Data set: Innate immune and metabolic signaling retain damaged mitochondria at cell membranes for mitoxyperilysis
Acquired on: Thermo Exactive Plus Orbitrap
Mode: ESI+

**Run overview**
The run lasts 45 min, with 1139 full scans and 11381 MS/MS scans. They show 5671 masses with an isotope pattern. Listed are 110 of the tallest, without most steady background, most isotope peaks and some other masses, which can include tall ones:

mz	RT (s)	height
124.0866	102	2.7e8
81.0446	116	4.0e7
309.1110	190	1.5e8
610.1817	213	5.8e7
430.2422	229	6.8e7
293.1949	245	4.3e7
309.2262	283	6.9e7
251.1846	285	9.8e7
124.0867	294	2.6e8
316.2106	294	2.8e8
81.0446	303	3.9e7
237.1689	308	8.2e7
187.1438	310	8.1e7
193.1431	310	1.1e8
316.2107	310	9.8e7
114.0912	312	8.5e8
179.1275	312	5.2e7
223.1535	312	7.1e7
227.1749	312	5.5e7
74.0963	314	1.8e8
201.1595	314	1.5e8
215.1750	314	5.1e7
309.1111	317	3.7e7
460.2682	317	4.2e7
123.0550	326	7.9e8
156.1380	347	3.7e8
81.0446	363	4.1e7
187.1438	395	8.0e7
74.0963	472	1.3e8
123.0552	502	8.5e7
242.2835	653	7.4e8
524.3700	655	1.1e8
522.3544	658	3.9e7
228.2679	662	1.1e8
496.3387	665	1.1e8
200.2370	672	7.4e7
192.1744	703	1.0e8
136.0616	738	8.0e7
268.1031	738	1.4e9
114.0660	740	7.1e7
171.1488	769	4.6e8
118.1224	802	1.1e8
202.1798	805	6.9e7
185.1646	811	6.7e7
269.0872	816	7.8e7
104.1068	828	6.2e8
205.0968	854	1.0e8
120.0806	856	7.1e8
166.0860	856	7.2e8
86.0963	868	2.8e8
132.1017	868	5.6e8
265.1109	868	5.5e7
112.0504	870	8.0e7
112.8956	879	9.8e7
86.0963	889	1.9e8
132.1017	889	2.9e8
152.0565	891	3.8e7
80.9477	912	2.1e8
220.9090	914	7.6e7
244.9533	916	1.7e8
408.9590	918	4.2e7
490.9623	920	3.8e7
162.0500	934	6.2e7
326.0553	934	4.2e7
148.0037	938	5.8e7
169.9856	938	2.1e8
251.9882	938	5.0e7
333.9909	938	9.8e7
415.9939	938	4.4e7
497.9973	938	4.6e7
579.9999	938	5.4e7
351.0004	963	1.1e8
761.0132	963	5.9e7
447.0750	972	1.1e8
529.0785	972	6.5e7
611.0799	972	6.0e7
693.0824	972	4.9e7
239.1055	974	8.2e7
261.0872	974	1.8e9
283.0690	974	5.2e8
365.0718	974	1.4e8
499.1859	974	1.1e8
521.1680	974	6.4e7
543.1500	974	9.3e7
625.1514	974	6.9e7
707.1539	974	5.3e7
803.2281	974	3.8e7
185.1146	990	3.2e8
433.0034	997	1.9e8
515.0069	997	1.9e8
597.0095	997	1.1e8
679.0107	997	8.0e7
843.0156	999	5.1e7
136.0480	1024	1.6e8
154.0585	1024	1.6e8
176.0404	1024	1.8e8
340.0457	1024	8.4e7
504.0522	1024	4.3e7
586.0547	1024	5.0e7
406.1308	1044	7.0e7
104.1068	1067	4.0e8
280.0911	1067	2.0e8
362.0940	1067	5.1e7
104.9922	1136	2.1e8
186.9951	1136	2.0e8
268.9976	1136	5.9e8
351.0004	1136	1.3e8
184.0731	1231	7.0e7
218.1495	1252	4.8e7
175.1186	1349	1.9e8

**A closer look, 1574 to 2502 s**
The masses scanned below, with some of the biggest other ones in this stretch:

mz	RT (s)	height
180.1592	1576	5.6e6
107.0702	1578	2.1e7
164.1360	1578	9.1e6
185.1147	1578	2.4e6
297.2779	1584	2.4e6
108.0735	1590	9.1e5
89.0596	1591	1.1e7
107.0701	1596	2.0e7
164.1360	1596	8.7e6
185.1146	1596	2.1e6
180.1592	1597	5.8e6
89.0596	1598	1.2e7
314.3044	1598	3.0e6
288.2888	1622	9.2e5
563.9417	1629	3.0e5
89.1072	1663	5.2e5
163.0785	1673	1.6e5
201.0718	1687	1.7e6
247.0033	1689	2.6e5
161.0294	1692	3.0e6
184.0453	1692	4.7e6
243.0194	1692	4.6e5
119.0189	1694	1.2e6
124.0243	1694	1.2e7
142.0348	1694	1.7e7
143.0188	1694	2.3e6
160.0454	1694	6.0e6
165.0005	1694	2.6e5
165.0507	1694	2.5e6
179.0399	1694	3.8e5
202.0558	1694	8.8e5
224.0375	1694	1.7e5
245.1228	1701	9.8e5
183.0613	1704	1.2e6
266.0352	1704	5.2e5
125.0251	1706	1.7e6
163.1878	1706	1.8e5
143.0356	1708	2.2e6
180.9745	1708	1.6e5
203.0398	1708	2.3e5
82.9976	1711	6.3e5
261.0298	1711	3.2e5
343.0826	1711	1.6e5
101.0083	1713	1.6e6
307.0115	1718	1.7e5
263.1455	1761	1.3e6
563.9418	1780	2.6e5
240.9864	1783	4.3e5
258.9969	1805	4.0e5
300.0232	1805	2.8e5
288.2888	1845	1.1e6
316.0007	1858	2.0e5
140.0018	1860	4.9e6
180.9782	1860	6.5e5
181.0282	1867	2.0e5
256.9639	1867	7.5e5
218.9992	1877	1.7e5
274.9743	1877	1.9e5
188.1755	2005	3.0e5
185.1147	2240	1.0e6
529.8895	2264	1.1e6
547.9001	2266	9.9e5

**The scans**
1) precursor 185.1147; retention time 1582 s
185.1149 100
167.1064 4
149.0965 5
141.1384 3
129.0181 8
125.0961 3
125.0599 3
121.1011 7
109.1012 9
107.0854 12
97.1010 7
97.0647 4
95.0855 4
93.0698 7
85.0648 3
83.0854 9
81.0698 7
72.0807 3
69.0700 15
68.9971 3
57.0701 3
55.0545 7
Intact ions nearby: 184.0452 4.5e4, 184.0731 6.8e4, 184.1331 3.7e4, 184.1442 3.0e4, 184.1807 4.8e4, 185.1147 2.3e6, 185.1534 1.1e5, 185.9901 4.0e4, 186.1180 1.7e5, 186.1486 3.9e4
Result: Small ions: 125.0599 C7H9O2+, 57.0701 C4H9+.

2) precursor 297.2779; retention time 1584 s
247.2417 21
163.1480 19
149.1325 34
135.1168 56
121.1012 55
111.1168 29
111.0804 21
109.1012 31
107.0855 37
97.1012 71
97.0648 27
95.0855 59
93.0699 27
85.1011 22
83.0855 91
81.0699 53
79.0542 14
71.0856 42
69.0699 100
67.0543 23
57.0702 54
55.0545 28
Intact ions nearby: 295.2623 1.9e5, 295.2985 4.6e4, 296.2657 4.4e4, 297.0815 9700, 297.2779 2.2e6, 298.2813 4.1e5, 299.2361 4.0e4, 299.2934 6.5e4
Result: A weak lead: FA 18:1 methyl ester, C19H36O2, [M+H]+.

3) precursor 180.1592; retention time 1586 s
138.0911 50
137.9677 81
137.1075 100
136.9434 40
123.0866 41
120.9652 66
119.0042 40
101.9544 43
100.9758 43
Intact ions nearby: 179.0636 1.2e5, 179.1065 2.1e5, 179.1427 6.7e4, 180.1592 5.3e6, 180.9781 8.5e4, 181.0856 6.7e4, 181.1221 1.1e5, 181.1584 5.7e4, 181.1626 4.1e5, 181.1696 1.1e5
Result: Likely inorganic or metal-containing ion. A better scan would help confirm this.

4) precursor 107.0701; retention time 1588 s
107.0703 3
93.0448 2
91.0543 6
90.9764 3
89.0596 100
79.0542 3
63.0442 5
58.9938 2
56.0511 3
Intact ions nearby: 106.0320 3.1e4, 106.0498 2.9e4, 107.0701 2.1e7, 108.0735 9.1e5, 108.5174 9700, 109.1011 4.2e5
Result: Losses from the precursor: H2O to 89.0596. Likely Diethylene glycol, OCCOCCO (C4H10O3, [M+H]+). Class: Organooxygen compounds.
Chance of each structure for C4H10O3 [M+H]+:
- 0.71 Diethylene glycol, OCCOCCO
- 0.29 other

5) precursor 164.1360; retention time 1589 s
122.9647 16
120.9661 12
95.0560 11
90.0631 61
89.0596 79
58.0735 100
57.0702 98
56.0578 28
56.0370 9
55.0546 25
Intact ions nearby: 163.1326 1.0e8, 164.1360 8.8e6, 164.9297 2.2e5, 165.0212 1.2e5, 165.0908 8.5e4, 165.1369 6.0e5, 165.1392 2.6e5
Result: No annotation.

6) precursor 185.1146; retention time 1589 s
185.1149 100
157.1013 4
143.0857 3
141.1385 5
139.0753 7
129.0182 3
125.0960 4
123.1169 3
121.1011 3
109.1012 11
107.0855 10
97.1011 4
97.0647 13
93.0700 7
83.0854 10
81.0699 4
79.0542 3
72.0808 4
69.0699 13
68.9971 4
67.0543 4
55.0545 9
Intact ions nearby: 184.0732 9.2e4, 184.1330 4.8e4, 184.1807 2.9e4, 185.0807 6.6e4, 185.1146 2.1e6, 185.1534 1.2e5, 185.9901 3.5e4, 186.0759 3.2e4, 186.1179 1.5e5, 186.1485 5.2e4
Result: Unassigned.

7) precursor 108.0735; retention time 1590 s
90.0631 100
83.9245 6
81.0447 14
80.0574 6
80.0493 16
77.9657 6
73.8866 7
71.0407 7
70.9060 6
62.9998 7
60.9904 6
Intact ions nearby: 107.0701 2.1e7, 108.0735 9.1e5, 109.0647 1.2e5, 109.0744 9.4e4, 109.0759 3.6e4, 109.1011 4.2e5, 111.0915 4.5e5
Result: Losses from the precursor: H2O to 90.0631. Tentative composition C4H11O3+. The selected precursor is its M+1 isotope peak.

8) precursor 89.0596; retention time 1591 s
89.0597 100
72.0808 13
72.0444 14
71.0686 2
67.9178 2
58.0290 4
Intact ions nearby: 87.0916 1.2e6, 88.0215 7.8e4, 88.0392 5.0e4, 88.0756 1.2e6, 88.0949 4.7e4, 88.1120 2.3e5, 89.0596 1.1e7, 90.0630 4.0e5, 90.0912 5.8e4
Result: Tentative composition C4H9O2+. Another ion of the same compound would help confirm this.

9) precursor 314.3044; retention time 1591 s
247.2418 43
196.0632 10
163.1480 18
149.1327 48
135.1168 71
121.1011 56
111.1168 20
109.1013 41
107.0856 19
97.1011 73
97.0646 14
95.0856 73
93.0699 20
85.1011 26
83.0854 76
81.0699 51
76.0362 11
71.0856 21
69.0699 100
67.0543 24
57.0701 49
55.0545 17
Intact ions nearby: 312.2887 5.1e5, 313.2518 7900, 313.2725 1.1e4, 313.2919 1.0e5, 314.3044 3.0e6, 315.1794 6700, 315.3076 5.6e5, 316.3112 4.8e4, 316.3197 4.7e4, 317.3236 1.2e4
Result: Ion C19H40NO2+, likely [M+NH4]+ of C19H36O2; structure open. Class: Fatty Acyls.

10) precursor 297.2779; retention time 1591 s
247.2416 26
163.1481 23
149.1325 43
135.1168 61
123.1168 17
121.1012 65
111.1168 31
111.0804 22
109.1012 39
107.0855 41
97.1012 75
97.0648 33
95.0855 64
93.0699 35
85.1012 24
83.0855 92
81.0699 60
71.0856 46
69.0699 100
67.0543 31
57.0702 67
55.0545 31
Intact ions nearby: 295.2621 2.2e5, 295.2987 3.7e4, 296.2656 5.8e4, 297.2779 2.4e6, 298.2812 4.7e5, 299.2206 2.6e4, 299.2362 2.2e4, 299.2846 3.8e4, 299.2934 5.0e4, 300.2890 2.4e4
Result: A weak lead: FA 18:1 methyl ester, C19H36O2, [M+H]+.

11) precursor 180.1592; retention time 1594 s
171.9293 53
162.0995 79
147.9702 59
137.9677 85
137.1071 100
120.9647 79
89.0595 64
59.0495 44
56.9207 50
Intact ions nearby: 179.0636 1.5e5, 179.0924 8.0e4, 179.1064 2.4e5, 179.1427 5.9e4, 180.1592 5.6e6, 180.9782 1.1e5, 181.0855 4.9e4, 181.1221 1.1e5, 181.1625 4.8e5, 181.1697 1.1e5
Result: Likely inorganic or metal-containing ion. A better scan would help confirm this.

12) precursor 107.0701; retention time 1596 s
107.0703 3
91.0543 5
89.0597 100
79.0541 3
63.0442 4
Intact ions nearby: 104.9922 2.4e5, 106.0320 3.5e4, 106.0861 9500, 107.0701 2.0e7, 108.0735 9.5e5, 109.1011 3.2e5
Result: Losses from the precursor: H2O to 89.0597. Likely Diethylene glycol, OCCOCCO (C4H10O3, [M+H]+).
Chance of each structure for C4H10O3 [M+H]+:
- 0.71 Diethylene glycol, OCCOCCO
- 0.29 other

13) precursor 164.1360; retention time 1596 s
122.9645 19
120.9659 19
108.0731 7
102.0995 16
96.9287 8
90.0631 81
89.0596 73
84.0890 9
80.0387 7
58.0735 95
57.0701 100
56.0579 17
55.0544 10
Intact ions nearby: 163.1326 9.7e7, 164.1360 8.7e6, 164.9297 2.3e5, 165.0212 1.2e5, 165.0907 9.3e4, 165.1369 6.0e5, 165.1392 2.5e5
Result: Unassigned.

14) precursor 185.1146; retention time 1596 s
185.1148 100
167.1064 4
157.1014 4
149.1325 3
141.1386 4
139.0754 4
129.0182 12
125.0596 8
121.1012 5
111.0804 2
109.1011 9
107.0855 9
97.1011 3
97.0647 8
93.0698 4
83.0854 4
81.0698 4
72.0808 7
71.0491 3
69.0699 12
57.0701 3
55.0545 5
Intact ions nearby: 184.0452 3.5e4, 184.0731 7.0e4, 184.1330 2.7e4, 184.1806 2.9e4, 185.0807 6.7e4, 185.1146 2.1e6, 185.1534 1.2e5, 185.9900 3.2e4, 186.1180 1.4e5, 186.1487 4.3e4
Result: Small ions: 125.0596 C7H9O2+, 111.0804 C7H11O+, 57.0701 C4H9+.

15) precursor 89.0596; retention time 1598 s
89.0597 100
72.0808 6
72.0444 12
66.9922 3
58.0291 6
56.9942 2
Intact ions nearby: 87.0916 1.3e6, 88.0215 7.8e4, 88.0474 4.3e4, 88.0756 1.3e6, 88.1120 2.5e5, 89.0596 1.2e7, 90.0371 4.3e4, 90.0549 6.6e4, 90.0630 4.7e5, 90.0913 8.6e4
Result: Tentative composition C4H9O2+. Another ion of the same compound would help confirm this.

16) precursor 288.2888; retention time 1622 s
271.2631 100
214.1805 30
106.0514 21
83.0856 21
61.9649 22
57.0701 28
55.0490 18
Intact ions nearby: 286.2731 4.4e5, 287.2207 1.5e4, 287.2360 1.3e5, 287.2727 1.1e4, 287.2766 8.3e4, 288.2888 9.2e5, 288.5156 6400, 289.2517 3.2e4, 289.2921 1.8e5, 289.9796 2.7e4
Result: Composition C17H38NO2+; not identified further.
Chance of each structure for C17H34O2 [M+NH4]+:
- 0.49 FA 17:0, CCCCCCCCCCCCCCCCC(=O)O
- 0.51 other

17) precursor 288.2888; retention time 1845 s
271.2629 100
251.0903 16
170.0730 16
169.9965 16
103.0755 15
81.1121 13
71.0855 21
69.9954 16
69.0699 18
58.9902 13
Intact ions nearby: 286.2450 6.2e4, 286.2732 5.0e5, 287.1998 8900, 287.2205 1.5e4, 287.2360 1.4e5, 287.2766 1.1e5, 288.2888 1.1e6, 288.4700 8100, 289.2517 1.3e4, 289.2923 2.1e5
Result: Composition C17H38NO2+; not identified further.
Chance of each structure for C17H34O2 [M+NH4]+:
- 0.49 FA 17:0, CCCCCCCCCCCCCCCCC(=O)O
- 0.51 other

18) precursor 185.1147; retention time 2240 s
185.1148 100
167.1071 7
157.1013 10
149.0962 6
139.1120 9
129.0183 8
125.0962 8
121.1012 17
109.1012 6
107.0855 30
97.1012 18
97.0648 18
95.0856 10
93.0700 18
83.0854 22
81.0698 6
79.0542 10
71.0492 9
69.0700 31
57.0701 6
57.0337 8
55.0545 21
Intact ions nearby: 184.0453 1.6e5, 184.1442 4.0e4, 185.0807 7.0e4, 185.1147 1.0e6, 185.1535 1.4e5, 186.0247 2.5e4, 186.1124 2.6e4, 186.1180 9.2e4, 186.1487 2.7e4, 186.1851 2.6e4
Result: Small ions: 57.0701 C4H9+.

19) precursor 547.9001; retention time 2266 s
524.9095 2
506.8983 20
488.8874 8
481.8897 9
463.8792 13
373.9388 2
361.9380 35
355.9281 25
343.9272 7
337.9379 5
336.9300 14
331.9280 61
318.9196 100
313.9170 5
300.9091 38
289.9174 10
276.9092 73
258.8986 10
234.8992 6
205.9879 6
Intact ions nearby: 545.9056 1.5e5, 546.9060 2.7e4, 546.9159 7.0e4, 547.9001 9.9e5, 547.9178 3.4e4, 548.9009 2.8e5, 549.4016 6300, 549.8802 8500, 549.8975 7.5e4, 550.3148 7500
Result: Likely inorganic or metal-containing ion.

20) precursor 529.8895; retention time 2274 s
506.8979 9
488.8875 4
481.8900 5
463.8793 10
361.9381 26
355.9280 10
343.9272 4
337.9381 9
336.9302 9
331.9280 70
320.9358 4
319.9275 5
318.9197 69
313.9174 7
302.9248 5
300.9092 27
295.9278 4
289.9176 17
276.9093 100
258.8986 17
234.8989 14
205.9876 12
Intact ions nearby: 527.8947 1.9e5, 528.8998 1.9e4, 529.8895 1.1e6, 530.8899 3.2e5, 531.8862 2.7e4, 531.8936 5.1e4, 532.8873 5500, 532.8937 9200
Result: Likely inorganic or metal-containing ion.

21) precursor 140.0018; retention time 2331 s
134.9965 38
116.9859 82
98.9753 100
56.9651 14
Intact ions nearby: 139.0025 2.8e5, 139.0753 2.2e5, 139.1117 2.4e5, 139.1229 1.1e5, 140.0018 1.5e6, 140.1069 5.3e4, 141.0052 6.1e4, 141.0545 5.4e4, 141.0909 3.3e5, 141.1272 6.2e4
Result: Likely inorganic or metal-containing ion.

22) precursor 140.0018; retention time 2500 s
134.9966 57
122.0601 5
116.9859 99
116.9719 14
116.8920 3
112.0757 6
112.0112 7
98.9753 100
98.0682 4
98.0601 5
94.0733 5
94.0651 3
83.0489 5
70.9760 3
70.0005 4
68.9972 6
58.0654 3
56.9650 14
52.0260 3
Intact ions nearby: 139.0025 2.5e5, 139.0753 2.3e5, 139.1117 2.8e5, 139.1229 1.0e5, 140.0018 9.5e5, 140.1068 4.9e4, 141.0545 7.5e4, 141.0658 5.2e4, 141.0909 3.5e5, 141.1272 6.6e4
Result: Likely inorganic or metal-containing ion.

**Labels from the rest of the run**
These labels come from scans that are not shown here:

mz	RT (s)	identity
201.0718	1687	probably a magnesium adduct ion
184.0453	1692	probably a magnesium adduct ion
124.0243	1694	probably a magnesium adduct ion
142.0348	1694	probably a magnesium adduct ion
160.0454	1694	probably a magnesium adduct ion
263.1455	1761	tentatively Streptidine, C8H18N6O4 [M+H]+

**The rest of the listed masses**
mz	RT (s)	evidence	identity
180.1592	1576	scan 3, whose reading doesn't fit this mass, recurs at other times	unassigned (perhaps background, or a peak's tail)
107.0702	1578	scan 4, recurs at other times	likely Diethylene glycol, C4H10O3 [M+H]+, usually a lab contaminant (perhaps background, or a peak's tail)
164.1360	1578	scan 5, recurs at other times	unassigned (perhaps background, or a peak's tail)
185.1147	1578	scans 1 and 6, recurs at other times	unassigned (perhaps background, or a peak's tail)
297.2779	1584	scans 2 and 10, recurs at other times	tentatively FA 18:1 methyl ester, C19H36O2 [M+H]+ (perhaps background, or a peak's tail)
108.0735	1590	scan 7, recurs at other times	perhaps an isotope peak of C4H11O3+ (perhaps background, or a peak's tail)
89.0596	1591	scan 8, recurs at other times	tentatively C4H9O2+ (perhaps background, or a peak's tail)
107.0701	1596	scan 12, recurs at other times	likely Diethylene glycol, C4H10O3 [M+H]+, usually a lab contaminant (perhaps background, or a peak's tail)
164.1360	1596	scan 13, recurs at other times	unassigned (perhaps background, or a peak's tail)
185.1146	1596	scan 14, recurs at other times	unassigned (perhaps background, or a peak's tail)
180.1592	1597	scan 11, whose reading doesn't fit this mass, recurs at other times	unassigned (perhaps background, or a peak's tail)
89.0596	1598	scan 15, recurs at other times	tentatively C4H9O2+ (perhaps background, or a peak's tail)
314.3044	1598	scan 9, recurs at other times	probably C19H36O2 [M+NH4]+ (perhaps background, or a peak's tail)
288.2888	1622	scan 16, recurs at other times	C17H38NO2+ (perhaps background, or a peak's tail)
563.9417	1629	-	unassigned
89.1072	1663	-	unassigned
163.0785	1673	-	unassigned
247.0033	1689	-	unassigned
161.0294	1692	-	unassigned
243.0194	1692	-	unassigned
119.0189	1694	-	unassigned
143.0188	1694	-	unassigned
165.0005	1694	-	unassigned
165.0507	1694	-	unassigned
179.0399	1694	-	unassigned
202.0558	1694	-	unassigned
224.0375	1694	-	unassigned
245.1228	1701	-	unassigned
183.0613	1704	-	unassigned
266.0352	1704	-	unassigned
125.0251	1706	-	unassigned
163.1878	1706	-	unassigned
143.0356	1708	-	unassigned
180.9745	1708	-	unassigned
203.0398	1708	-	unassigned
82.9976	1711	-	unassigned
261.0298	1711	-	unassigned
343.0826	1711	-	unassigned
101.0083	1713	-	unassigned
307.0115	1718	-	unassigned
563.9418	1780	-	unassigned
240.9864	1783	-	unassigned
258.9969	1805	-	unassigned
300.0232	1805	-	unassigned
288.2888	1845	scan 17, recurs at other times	C17H38NO2+ (perhaps background, or a peak's tail)
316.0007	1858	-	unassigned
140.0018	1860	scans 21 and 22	probably an inorganic or metal-containing ion
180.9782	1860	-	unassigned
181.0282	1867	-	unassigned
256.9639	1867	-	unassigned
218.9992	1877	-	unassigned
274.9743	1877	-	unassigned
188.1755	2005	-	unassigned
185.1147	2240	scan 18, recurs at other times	unassigned (perhaps background, or a peak's tail)
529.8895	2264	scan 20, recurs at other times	probably an inorganic or metal-containing ion (perhaps background, or a peak's tail)
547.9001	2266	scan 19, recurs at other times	probably an inorganic or metal-containing ion (perhaps background, or a peak's tail)